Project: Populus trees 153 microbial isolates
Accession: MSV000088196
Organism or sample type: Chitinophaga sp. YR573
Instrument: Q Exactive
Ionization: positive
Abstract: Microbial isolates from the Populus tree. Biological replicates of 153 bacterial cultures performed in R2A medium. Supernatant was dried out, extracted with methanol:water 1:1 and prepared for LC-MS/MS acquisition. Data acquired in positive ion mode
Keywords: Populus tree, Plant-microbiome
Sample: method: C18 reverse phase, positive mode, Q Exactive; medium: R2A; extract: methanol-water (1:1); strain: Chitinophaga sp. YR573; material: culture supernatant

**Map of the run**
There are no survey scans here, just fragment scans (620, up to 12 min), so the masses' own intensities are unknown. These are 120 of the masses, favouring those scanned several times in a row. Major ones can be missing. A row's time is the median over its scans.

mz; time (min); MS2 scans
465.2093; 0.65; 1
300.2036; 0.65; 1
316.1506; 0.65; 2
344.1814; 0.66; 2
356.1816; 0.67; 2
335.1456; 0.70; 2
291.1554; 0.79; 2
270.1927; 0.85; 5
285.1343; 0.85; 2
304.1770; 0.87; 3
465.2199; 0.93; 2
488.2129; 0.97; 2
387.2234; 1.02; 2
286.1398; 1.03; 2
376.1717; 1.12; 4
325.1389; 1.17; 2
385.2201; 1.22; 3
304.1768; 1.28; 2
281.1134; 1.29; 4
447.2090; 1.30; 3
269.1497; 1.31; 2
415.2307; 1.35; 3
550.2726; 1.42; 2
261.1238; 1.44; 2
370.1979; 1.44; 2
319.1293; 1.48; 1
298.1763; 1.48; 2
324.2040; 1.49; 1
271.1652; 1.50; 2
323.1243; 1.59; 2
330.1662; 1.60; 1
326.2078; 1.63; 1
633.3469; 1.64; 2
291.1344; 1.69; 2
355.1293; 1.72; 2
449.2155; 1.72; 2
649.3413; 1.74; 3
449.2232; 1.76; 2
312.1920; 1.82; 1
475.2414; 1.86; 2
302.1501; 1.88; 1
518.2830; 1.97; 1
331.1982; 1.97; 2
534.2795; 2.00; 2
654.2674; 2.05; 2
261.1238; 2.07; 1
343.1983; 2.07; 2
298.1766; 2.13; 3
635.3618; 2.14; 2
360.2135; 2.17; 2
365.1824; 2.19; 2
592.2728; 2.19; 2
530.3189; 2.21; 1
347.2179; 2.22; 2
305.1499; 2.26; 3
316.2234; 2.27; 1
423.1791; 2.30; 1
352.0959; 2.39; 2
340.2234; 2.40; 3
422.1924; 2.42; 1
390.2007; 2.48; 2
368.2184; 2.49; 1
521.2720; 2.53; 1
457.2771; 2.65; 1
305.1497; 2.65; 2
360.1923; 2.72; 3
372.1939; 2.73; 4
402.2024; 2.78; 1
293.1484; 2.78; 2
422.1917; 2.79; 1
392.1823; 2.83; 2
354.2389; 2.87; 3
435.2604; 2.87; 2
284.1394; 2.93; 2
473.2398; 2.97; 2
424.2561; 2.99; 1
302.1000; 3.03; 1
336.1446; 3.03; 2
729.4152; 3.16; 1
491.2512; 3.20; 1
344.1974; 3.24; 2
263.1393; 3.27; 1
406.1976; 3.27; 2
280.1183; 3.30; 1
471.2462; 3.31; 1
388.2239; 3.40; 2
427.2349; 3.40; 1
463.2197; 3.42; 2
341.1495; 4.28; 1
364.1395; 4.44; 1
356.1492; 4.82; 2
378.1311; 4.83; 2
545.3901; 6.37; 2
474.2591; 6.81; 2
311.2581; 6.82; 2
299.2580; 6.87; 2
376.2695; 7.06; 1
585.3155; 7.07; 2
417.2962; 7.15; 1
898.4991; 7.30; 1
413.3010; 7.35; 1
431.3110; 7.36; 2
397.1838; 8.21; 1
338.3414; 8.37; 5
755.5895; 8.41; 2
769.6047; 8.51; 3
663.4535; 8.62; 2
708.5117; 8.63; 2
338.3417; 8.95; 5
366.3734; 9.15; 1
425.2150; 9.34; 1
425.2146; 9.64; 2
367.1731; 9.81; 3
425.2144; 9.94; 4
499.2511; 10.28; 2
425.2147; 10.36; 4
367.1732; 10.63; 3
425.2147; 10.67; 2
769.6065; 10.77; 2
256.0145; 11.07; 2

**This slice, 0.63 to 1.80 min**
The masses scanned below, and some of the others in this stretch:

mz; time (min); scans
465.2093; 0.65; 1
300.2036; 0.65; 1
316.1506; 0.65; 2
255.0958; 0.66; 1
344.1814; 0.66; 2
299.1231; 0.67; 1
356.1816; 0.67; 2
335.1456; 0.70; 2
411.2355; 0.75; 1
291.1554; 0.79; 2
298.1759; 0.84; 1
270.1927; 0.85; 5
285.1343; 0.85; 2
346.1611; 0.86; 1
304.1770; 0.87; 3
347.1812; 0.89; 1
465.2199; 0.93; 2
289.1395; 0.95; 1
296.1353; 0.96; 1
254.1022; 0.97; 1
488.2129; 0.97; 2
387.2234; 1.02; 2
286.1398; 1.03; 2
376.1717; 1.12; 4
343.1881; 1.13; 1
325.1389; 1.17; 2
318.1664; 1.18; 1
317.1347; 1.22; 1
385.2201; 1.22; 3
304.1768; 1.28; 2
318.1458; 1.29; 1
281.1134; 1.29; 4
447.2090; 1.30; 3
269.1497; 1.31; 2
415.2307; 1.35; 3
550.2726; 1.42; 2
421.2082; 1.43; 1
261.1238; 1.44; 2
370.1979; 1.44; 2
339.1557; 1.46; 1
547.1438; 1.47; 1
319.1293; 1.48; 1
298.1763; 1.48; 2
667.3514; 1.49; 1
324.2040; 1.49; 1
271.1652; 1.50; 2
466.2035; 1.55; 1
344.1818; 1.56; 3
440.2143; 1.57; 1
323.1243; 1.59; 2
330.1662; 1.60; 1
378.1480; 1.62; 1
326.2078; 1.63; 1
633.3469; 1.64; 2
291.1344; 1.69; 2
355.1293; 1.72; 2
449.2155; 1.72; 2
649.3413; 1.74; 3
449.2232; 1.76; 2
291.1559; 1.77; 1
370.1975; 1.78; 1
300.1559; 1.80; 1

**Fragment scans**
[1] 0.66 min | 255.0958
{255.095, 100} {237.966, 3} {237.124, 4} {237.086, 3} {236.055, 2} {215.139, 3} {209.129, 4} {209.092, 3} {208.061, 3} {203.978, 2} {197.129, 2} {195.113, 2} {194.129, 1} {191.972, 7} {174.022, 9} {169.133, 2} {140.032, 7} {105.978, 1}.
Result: Precursor loses H2O to 237.086.

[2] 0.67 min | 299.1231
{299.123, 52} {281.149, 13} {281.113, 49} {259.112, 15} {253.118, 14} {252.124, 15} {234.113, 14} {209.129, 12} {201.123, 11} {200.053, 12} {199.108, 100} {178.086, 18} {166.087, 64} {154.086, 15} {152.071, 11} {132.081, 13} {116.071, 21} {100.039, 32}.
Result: Tentative composition C13H19N2O6+.
Peak assignments: 100.039 C4H6NO2+ (loss of C9H13NO4); 116.071 C5H10NO2+ (loss of C8H9NO4); 132.081 C9H10N+ (loss of C4H9NO6); 152.071 C8H10NO2+ (loss of C5H9NO4); 154.086 C8H12NO2+ (loss of C5H7NO4); 166.087 C9H12NO2+ (loss of C4H7NO4); 178.086 C10H12NO2+ (loss of C3H7NO4); 199.108 C9H15N2O3+ (loss of C4H4O3); 201.123 C9H17N2O3+ (loss of C4H2O3); 209.129 C11H17N2O2+ (loss of C2H2O4); 253.118 C12H17N2O4+ (loss of CH2O2); 281.113 C13H17N2O5+ (loss of H2O); 299.123 C13H19N2O6+ precursor

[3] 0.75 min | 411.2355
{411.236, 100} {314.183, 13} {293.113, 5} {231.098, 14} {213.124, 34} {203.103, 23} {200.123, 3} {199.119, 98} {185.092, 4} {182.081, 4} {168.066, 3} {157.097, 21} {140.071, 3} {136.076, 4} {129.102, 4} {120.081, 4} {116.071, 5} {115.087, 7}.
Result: By mass alone: 157.097 C7H13N2O2+, 115.087 C5H11N2O+. Formula candidates: C18H31N6O5+, score 0.41.

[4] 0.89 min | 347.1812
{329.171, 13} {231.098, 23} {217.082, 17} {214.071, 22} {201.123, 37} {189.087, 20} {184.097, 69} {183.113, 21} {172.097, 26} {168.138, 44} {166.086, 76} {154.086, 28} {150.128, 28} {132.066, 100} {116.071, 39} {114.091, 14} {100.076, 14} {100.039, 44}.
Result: Ion C15H27N2O7+, likely [M+H]+ of C15H26N2O7; structure open.
Structure candidates for C15H26N2O7 [M+H]+, most likely first: Spenolimycin, CNC1C(O)C(NC)C2OC3(O)C(OC)=CC(C)OC3OC2C1O (8%); CC(C)(C)OC(=O)NC(CCCCNC(=O)CCC(=O)O)C(=O)O (in silico) (8%); not listed (84%)
Peak assignments: 100.039 C4H6NO2+; 100.076 C5H10NO+; 114.091 C6H12NO+; 116.071 C5H10NO2+; 132.066 C5H10NO3+; 150.128 C10H16N+ (loss of C5H11NO7); 154.086 C8H12NO2+ (loss of C7H15NO5); 166.086 C9H12NO2+ (loss of C6H15NO5); 168.138 C10H18NO+ (loss of C5H9NO6); 172.097 C8H14NO3+ (loss of C7H13NO4); 183.113 C9H15N2O2+ (loss of C6H12O5); 184.097 C9H14NO3+ (loss of C6H13NO4); 189.087 C7H13N2O4+ (loss of C8H14O3); 201.123 C9H17N2O3+ (loss of C6H10O4); 214.071 C9H12NO5+ (loss of C6H15NO2); 217.082 C8H13N2O5+ (loss of C7H14O2); 231.098 C9H15N2O5+ (loss of C6H12O2); 329.171 C15H25N2O6+ (loss of H2O)

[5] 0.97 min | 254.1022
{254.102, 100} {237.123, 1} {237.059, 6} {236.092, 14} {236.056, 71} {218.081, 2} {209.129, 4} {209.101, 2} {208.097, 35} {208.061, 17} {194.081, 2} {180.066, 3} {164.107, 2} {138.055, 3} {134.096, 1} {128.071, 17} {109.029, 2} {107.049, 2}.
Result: Ion C12H16NO5+, likely [M+H]+ of C12H15NO5; structure open.
Peak assignments: 128.071 C6H10NO2+ (loss of C6H6O3); 180.066 C9H10NO3+ (loss of C3H6O2); 208.061 C10H10NO4+ (loss of C2H6O); 208.097 C11H14NO3+ (loss of CH2O2); 236.092 C12H14NO4+ (loss of H2O); 254.102 C12H16NO5+ precursor

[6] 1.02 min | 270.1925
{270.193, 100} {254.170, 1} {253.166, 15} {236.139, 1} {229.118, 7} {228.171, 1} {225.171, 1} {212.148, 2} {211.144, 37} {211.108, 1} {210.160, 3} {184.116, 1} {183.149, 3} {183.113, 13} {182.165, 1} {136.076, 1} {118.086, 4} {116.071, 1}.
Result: Ion C12H24N5O2+, likely [M+H]+ of C12H23N5O2; structure open. Class: Carboxylic acids and derivatives.
Structure candidates for C12H23N5O2 [M+H]+, most likely first: cyclo(L-Leu-Arg), CC(C)CC1NC(=O)C(CCCNC(=N)N)NC1=O (50%); CCC(C)C1NC(=O)C(CCCNC(=N)N)NC1=O (in silico) (6%); not listed (44%)
Peak assignments: 118.086 C5H12NO2+ (loss of C7H12N4); 183.113 C9H15N2O2+ (loss of C3H9N3); 183.149 C10H19N2O+ (loss of C2H5N3O); 210.160 C11H20N3O+ (loss of CH4N2O); 211.144 C11H19N2O2+ (loss of CH5N3); 253.166 C12H21N4O2+ (loss of NH3); 270.193 C12H24N5O2+ precursor

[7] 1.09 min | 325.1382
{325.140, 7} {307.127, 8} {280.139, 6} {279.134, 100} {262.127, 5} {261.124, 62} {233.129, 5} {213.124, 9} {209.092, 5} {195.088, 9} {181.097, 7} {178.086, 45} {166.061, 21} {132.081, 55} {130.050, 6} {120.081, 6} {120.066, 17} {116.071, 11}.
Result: Ion C15H21N2O6+, likely [M+H]+ of C15H20N2O6; structure open. Class: Carboxylic acids and derivatives.
Structure candidates for C15H20N2O6 [M+H]+, most likely first: CC(O)C(NC(=O)CNC(Cc1ccccc1)C(=O)O)C(=O)O (in silico) (13%); not listed (87%)
Peak assignments: 116.071 C5H10NO2+; 120.066 C4H10NO3+; 120.081 C8H10N+; 130.050 C5H8NO3+ (loss of C10H13NO3); 132.081 C9H10N+ (loss of C6H11NO6); 178.086 C10H12NO2+ (loss of C5H9NO4); 181.097 C9H13N2O2+ (loss of C6H8O4); 209.092 C10H13N2O3+ (loss of C5H8O3); 213.124 C10H17N2O3+ (loss of C5H4O3); 233.129 C13H17N2O2+ (loss of C2H4O4); 261.124 C14H17N2O3+ (loss of CH2O2 + H2O); 279.134 C14H19N2O4+ (loss of CH2O2); 325.140 C15H21N2O6+ precursor

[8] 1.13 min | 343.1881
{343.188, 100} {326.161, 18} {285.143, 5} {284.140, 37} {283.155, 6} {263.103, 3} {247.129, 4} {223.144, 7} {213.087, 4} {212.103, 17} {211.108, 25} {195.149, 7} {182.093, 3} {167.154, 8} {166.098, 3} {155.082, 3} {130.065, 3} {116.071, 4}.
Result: Ion C17H23N6O2+, likely [M+H]+ of C17H22N6O2; structure open.
Peak assignments: 116.071 C5H10NO2+; 130.065 C9H8N+; 155.082 C7H11N2O2+ (loss of C10H12N4); 166.098 C8H12N3O+ (loss of C9H11N3O); 167.154 C10H19N2+ (loss of C7H4N4O2); 182.093 C8H12N3O2+ (loss of C9H11N3); 195.149 C11H19N2O+ (loss of C6H4N4O); 223.144 C12H19N2O2+ (loss of C5H4N4); 263.103 C14H11N6+; 283.155 C16H19N4O+ (loss of CH4N2O); 284.140 C16H18N3O2+ (loss of CH5N3); 326.161 C17H20N5O2+ (loss of NH3); 343.188 C17H23N6O2+ precursor

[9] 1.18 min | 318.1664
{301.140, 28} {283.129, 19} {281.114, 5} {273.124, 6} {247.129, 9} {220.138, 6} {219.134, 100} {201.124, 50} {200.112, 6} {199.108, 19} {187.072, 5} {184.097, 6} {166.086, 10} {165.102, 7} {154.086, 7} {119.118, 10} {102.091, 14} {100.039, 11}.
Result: Ion C13H24N3O6+, likely [M+H]+ of C13H23N3O6; structure open.
Peak assignments: 100.039 C4H6NO2+; 102.091 C5H12NO+; 119.118 C5H15N2O+ (loss of C8H9NO5); 154.086 C8H12NO2+ (loss of C5H12N2O4); 165.102 C9H13N2O+ (loss of C4H11NO5); 166.086 C9H12NO2+ (loss of C4H12N2O4); 184.097 C9H14NO3+ (loss of C4H10N2O3); 187.072 C7H11N2O4+ (loss of C6H13NO2); 199.108 C9H15N2O3+ (loss of C4H9NO3); 201.124 C9H17N2O3+ (loss of C4H7NO3); 219.134 C9H19N2O4+ (loss of C4H5NO2); 247.129 C10H19N2O5+ (loss of C3H5NO); 283.129 C13H19N2O5+ (loss of H2O + NH3); 301.140 C13H21N2O6+ (loss of NH3)

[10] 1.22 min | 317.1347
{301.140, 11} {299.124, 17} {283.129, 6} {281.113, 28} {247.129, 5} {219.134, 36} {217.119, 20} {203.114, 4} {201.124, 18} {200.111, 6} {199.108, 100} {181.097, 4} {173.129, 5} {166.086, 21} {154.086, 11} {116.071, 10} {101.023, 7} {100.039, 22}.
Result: Tentative composition C13H21N2O7+.
Peak assignments: 100.039 C4H6NO2+; 101.023 C4H5O3+; 116.071 C5H10NO2+; 154.086 C8H12NO2+ (loss of C5H9NO5); 166.086 C9H12NO2+ (loss of C4H9NO5); 173.129 C8H17N2O2+ (loss of C5H4O5); 181.097 C9H13N2O2+ (loss of C4H8O5); 199.108 C9H15N2O3+ (loss of C4H6O4); 201.124 C9H17N2O3+ (loss of C4H4O4); 217.119 C9H17N2O4+ (loss of C4H4O3); 219.134 C9H19N2O4+ (loss of C4H2O3); 247.129 C10H19N2O5+ (loss of C3H2O2); 281.113 C13H17N2O5+ (loss of 2 H2O); 299.124 C13H19N2O6+ (loss of H2O)

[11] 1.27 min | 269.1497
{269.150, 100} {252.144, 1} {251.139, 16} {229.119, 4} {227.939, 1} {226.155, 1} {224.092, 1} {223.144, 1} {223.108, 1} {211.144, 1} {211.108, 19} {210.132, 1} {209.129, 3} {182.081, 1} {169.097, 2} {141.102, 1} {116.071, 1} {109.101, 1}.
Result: Composition C13H21N2O4+; not identified further.
Peak assignments: 141.102 C7H13N2O+ (loss of C6H8O3); 169.097 C8H13N2O2+ (loss of C5H8O2); 209.129 C11H17N2O2+ (loss of C2H4O2); 211.108 C10H15N2O3+ (loss of C3H6O); 211.144 C11H19N2O2+ (loss of C2H2O2); 223.144 C12H19N2O2+ (loss of CH2O2); 229.119 C10H17N2O4+ (loss of C3H4); 251.139 C13H19N2O3+ (loss of H2O); 269.150 C13H21N2O4+ precursor

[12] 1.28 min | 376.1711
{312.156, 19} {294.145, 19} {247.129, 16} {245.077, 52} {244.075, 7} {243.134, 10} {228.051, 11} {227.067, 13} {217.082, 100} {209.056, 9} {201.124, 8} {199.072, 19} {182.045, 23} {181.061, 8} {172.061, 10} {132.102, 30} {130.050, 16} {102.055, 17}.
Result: Ion C15H26N3O8+, likely [M+H]+ of C15H25N3O8; structure open.
Peak assignments: 102.055 C4H8NO2+; 130.050 C5H8NO3+; 132.102 C6H14NO2+; 172.061 C7H10NO4+; 181.061 C8H9N2O3+ (loss of C7H17NO5); 182.045 C8H8NO4+ (loss of C7H18N2O4); 199.072 C8H11N2O4+ (loss of C7H15NO4); 201.124 C9H17N2O3+ (loss of C6H9NO5); 217.082 C8H13N2O5+ (loss of C7H13NO3); 227.067 C9H11N2O5+ (loss of C6H15NO3); 228.051 C9H10NO6+ (loss of C6H16N2O2); 243.134 C11H19N2O4+ (loss of C4H7NO4); 245.077 C9H13N2O6+ (loss of C6H13NO2); 247.129 C10H19N2O5+ (loss of C5H7NO3); 294.145 C14H20N3O4+; 312.156 C14H22N3O5+ (loss of CH2O2 + H2O)

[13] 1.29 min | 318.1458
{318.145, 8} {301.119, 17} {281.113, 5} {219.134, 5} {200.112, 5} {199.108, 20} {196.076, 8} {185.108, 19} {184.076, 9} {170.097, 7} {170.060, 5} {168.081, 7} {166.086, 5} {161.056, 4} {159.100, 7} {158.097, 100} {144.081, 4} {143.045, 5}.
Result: Ion C16H20N3O4+, likely [M+H]+ of C16H19N3O4; structure open. Class: Harmala alkaloids.
Structure candidates for C16H19N3O4 [M+H]+, most likely first: CC1NC(C(=O)NC(CO)C(=O)O)Cc2c1[nH]c1ccccc21 (in silico) (14%); not listed (86%)
Peak assignments: 143.045 C5H7N2O3+ (loss of C11H13NO); 144.081 C10H10N+ (loss of C6H10N2O4); 158.097 C11H12N+ (loss of C5H8N2O4); 161.056 C5H9N2O4+ (loss of C11H11N); 166.086 C9H12NO2+ (loss of C7H8N2O2); 168.081 C12H10N+ (loss of C4H10N2O4); 170.060 C11H8NO+ (loss of C5H12N2O3); 170.097 C12H12N+ (loss of C4H8N2O4); 184.076 C12H10NO+ (loss of C4H10N2O3); 185.108 C12H13N2+ (loss of C4H7NO4); 196.076 C13H10NO+ (loss of C3H10N2O3); 199.108 C9H15N2O3+ (loss of C7H5NO); 301.119 C16H17N2O4+ (loss of NH3); 318.145 C16H20N3O4+ precursor

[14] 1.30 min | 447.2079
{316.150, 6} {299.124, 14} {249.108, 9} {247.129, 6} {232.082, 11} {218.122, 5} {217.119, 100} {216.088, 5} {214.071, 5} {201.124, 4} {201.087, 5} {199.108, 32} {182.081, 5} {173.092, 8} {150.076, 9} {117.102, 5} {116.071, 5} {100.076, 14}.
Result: Tentative composition C18H31N4O9+.
Peak assignments: 100.076 C5H10NO+; 116.071 C5H10NO2+; 117.102 C5H13N2O+; 150.076 C5H12NO4+; 173.092 C7H13N2O3+; 182.081 C9H12NO3+; 199.108 C9H15N2O3+; 201.087 C8H13N2O4+; 201.124 C9H17N2O3+; 214.071 C9H12NO5+; 216.088 C9H14NO5+; 217.119 C9H17N2O4+; 232.082 C9H14NO6+; 247.129 C10H19N2O5+; 249.108 C9H17N2O6+ (loss of C9H14N2O3); 299.124 C13H19N2O6+ (loss of C5H12N2O3); 316.150 C13H22N3O6+ (loss of C5H9NO3)

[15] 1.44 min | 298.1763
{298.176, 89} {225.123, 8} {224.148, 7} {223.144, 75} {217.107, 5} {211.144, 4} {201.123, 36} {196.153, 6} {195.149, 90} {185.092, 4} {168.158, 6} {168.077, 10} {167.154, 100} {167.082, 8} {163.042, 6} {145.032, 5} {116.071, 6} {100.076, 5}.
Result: Tentative composition C14H24N3O4+.
Peak assignments: 100.076 C5H10NO+ (loss of C9H14N2O3); 116.071 C5H10NO2+ (loss of C9H14N2O2); 167.082 C8H11N2O2+ (loss of C6H13NO2); 167.154 C10H19N2+ (loss of C4H5NO4); 168.077 C7H10N3O2+ (loss of C7H14O2); 185.092 C8H13N2O3+ (loss of C6H11NO); 195.149 C11H19N2O+ (loss of C3H5NO3); 201.123 C9H17N2O3+ (loss of C5H7NO); 223.144 C12H19N2O2+ (loss of C2H5NO2); 225.123 C11H17N2O3+ (loss of C3H7NO); 298.176 C14H24N3O4+ precursor

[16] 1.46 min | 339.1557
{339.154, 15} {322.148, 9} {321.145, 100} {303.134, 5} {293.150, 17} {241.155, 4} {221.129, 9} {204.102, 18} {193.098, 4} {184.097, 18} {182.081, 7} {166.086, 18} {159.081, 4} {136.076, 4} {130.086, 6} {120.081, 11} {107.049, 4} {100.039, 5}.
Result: Ion C16H23N2O6+, likely [M+H]+ of C16H22N2O6; structure open.
Peak assignments: 100.039 C4H6NO2+; 107.049 C7H7O+; 120.081 C8H10N+; 130.086 C6H12NO2+; 136.076 C8H10NO+; 166.086 C9H12NO2+ (loss of C7H11NO4); 182.081 C9H12NO3+ (loss of C7H11NO3); 184.097 C9H14NO3+ (loss of C7H9NO3); 204.102 C12H14NO2+ (loss of C4H9NO4); 221.129 C12H17N2O2+ (loss of C4H6O4); 241.155 C12H21N2O3+ (loss of C4H2O3); 293.150 C15H21N2O4+ (loss of CH2O2); 303.134 C16H19N2O4+ (loss of 2 H2O); 321.145 C16H21N2O5+ (loss of H2O); 339.154 C16H23N2O6+ precursor

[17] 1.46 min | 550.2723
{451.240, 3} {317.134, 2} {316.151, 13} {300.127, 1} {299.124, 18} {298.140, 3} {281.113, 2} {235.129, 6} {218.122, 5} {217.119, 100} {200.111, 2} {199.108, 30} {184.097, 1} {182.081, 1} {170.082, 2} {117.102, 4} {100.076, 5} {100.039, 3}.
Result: By mass alone: 100.076 C5H10NO+.

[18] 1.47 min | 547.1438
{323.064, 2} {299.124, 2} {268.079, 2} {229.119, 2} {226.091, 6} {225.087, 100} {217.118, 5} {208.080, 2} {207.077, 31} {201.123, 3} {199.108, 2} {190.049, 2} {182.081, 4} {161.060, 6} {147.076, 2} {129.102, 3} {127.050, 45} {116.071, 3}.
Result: Tentatively Cc1cn(C2CC(O)C(COP(=O)(O)OC3CC(n4cc(C)c(=O)[nH]c4=O)OC3CO)O2)c(=O)[nH]c1=O or a related isomer (C20H27N4O12P, [M+H]+). Class: Pyrimidine nucleotides.
Structure candidates for C20H27N4O12P [M+H]+, most likely first: Cc1cn(C2CC(O)C(COP(=O)(O)OC3CC(n4cc(C)c(=O)[nH]c4=O)OC3CO)O2)c(=O)[nH]c1=O (40%); Cc1cn(C2CC(OP(=O)(O)OC3CC(n4cc(C)c(=O)[nH]c4=O)OC3CO)C(CO)O2)c(=O)[nH]c1=O (27%); Cc1cn(C2CC(OP(=O)(O)OCC3(CO)Cc4c(C)c(=O)[nH]c(=O)n4CO3)C(CO)O2)c(=O)[nH]c1=O (4%); not listed (29%)
Peak assignments: 127.050 C5H7N2O2+; 207.077 C10H11N2O3+; 217.118 C9H17N2O4+; 225.087 C10H13N2O4+

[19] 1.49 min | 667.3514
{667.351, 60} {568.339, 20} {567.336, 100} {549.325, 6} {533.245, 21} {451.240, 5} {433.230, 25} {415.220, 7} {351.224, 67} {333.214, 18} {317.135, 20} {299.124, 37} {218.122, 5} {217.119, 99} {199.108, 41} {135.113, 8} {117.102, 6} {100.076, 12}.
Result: By mass alone: 135.113 C5H15N2O2+, 117.102 C5H13N2O+, 100.076 C5H10NO+.

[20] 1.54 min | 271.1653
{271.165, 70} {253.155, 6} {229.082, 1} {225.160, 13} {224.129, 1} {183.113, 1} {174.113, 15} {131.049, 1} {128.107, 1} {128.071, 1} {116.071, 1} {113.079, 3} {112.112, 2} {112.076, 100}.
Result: Ion C13H23N2O4+, likely [M+H]+ of C13H22N2O4; structure open. Class: Carboxylic acids and derivatives.
Peak assignments: 112.076 C6H10NO+ (loss of C7H13NO3); 174.113 C8H16NO3+ (loss of C5H7NO); 225.160 C12H21N2O2+ (loss of CH2O2); 253.155 C13H21N2O3+ (loss of H2O); 271.165 C13H23N2O4+ precursor

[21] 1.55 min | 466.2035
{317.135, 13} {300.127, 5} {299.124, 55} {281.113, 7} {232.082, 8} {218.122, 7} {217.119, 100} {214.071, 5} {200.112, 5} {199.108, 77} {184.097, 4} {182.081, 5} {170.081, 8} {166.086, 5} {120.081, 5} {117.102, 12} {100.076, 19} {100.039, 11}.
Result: By mass alone: 170.081 C8H12NO3+, 117.102 C5H13N2O+, 100.076 C5H10NO+, 100.039 C4H6NO2+.

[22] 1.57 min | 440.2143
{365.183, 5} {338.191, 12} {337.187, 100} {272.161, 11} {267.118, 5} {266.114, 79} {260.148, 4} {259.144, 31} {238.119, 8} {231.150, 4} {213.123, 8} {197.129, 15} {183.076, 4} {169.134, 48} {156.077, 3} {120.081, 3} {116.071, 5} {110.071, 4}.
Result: Ion C19H30N5O7+, likely [M+H]+ of C19H29N5O7; structure open. Class: Polypeptides.
Structure candidates for C19H29N5O7 [M+H]+, most likely first: CC(C)C(NC(=O)C1CCCN1C(=O)CNC(=O)C1CCC(=O)N1)C(=O)NCC(=O)O (in silico) (22%); not listed (78%)
Peak assignments: 116.071 C5H10NO2+; 169.134 C9H17N2O+; 183.076 C8H11N2O3+; 197.129 C10H17N2O2+; 213.123 C10H17N2O3+; 238.119 C11H16N3O3+; 259.144 C15H19N2O2+ (loss of C4H11N3O5); 266.114 C12H16N3O4+ (loss of C7H14N2O3); 272.161 C12H22N3O4+ (loss of C7H8N2O3); 337.187 C16H25N4O4+ (loss of C3H5NO3); 365.183 C17H25N4O5+ (loss of C2H5NO2)

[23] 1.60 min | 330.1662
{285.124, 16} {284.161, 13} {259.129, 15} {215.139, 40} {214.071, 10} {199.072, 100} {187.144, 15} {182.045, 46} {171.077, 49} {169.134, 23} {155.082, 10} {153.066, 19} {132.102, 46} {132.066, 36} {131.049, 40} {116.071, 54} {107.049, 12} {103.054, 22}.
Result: Ion C14H24N3O6+, likely [M+H]+ of C14H23N3O6; structure open.
Peak assignments: 103.054 C8H7+; 107.049 C7H7O+; 116.071 C5H10NO2+; 131.049 C9H7O+; 132.066 C5H10NO3+ (loss of C9H14N2O3); 132.102 C6H14NO2+ (loss of C8H10N2O4); 153.066 C7H9N2O2+ (loss of C7H15NO4); 155.082 C7H11N2O2+ (loss of C7H13NO4); 169.134 C9H17N2O+ (loss of C5H7NO5); 171.077 C7H11N2O3+ (loss of C7H13NO3); 182.045 C8H8NO4+ (loss of C6H16N2O2); 187.144 C9H19N2O2+ (loss of C5H5NO4); 199.072 C8H11N2O4+ (loss of C6H13NO2); 214.071 C9H12NO5+ (loss of C5H12N2O); 215.139 C10H19N2O3+ (loss of C4H5NO3); 259.129 C11H19N2O5+ (loss of C3H5NO); 284.161 C13H22N3O4+ (loss of CH2O2)

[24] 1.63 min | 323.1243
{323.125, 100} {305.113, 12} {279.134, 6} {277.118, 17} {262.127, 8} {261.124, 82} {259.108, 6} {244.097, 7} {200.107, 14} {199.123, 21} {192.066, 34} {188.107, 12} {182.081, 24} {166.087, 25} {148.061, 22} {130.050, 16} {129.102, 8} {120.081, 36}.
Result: Ion C15H19N2O6+, likely [M+H]+ of C15H18N2O6; structure open.
Peak assignments: 120.081 C8H10N+; 129.102 C6H13N2O+ (loss of C9H6O5); 130.050 C5H8NO3+ (loss of C10H11NO3); 148.061 C5H10NO4+ (loss of C10H9NO2); 166.087 C9H12NO2+ (loss of C6H7NO4); 182.081 C9H12NO3+ (loss of C6H7NO3); 188.107 C12H14NO+ (loss of C3H5NO5); 192.066 C10H10NO3+ (loss of C5H9NO3); 199.123 C13H15N2+ (loss of C2H4O6); 200.107 C13H14NO+ (loss of C2H5NO5); 244.097 C14H14NO3+ (loss of CH5NO3); 259.108 C14H15N2O3+ (loss of CH2O2 + H2O); 261.124 C14H17N2O3+ (loss of CH2O3); 277.118 C14H17N2O4+ (loss of CH2O2); 279.134 C14H19N2O4+ (loss of CO2); 305.113 C15H17N2O5+ (loss of H2O); 323.125 C15H19N2O6+ precursor

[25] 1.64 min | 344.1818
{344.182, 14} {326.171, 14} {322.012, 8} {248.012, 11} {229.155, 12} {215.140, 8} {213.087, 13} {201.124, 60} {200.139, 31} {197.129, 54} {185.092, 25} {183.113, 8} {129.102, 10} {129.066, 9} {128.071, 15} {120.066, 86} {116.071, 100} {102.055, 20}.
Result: Ion C15H26N3O6+, likely [M+H]+ of C15H25N3O6; structure open.
Peak assignments: 102.055 C4H8NO2+; 116.071 C5H10NO2+; 120.066 C4H10NO3+; 128.071 C6H10NO2+; 129.066 C5H9N2O2+; 129.102 C6H13N2O+; 183.113 C9H15N2O2+ (loss of C6H11NO4); 185.092 C8H13N2O3+ (loss of C7H13NO3); 197.129 C10H17N2O2+ (loss of C5H9NO4); 200.139 C9H18N3O2+ (loss of C6H8O4); 201.124 C9H17N2O3+ (loss of C6H9NO3); 213.087 C9H13N2O4+ (loss of C6H13NO2); 215.140 C10H19N2O3+ (loss of C5H7NO3); 229.155 C11H21N2O3+ (loss of C4H5NO3); 326.171 C15H24N3O5+ (loss of H2O); 344.182 C15H26N3O6+ precursor

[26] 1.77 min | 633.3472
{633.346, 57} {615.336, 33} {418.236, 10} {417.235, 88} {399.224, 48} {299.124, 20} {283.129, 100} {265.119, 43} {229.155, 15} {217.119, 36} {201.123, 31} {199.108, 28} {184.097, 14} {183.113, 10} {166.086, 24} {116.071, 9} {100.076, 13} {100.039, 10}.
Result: Ion C27H49N6O11+, likely [M+H]+ of C27H48N6O11; structure open. Class: Macrolactams.
Peak assignments: 100.039 C4H6NO2+; 100.076 C5H10NO+; 116.071 C5H10NO2+; 166.086 C9H12NO2+; 183.113 C9H15N2O2+; 184.097 C9H14NO3+; 199.108 C9H15N2O3+; 201.123 C9H17N2O3+; 217.119 C9H17N2O4+; 229.155 C11H21N2O3+; 265.119 C13H17N2O4+; 283.129 C13H19N2O5+; 299.124 C13H19N2O6+; 615.336 C27H47N6O10+ (loss of H2O); 633.346 C27H49N6O11+ precursor

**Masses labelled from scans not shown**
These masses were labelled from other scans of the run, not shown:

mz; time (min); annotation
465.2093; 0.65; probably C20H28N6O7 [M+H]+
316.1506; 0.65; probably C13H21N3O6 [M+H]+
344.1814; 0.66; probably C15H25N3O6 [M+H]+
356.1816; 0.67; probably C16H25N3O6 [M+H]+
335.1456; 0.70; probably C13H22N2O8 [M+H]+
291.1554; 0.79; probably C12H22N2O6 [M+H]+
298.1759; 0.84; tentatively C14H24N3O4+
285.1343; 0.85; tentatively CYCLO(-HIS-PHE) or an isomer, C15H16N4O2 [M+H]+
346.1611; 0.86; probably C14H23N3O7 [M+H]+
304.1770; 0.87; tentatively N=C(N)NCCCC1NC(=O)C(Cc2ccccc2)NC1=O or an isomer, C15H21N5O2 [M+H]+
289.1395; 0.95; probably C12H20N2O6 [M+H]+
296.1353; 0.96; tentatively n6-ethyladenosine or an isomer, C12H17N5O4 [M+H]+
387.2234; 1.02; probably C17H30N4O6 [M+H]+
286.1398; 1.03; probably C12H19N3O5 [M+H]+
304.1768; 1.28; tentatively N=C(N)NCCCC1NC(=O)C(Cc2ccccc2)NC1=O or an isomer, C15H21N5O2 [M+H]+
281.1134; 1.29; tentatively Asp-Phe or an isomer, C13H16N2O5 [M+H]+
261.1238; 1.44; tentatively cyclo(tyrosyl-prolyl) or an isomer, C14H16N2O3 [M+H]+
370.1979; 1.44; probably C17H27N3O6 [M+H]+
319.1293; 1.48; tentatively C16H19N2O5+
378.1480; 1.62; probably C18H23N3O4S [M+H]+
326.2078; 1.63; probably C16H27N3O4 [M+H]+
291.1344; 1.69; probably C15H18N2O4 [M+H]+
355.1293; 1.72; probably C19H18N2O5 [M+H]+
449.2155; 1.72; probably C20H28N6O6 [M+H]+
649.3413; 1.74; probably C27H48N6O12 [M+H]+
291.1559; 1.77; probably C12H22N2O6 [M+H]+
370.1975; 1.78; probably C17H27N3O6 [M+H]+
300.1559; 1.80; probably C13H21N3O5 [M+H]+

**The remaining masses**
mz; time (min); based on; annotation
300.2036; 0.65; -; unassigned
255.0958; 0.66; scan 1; unassigned
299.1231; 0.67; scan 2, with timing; probably [M+H-NH3]+ of the molecule that gives 316.1506 (C13H21N3O6)
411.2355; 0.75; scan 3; unassigned
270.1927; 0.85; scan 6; probably C12H23N5O2 [M+H]+
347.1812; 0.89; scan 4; probably C15H26N2O7 [M+H]+
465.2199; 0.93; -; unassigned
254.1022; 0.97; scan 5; probably C12H15NO5 [M+H]+
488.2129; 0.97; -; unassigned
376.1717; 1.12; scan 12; probably C15H25N3O8 [M+H]+
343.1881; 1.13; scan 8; probably C17H22N6O2 [M+H]+
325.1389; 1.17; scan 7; probably C15H20N2O6 [M+H]+
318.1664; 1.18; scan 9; probably C13H23N3O6 [M+H]+
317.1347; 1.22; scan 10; tentatively C13H21N2O7+
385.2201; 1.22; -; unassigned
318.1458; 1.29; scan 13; probably C16H19N3O4 [M+H]+
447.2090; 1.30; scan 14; tentatively C18H31N4O9+
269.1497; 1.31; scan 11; C13H21N2O4+
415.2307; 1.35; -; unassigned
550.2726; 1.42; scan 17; unassigned
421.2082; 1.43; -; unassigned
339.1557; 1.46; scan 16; probably C16H22N2O6 [M+H]+
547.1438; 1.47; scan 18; tentatively Cc1cn(C2CC(O)C(COP(=O)(O)OC3CC(n4cc(C)c(=O)[nH]c4=O)OC3CO)O2)c(=O)[nH]c1=O or an isomer, C20H27N4O12P [M+H]+
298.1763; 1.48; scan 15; tentatively C14H24N3O4+
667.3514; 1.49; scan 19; unassigned
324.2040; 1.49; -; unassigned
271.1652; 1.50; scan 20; probably C13H22N2O4 [M+H]+
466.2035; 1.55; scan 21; unassigned
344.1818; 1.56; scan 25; probably C15H25N3O6 [M+H]+
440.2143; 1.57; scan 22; probably C19H29N5O7 [M+H]+
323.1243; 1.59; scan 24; probably C15H18N2O6 [M+H]+
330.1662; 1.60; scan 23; probably C14H23N3O6 [M+H]+
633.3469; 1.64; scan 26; probably C27H48N6O11 [M+H]+
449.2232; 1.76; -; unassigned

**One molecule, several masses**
- At 0.65 min, 2 masses probably come from one molecule, C13H21N3O6: 316.1506 [M+H]+ and 299.1231 [M+H-NH3]+.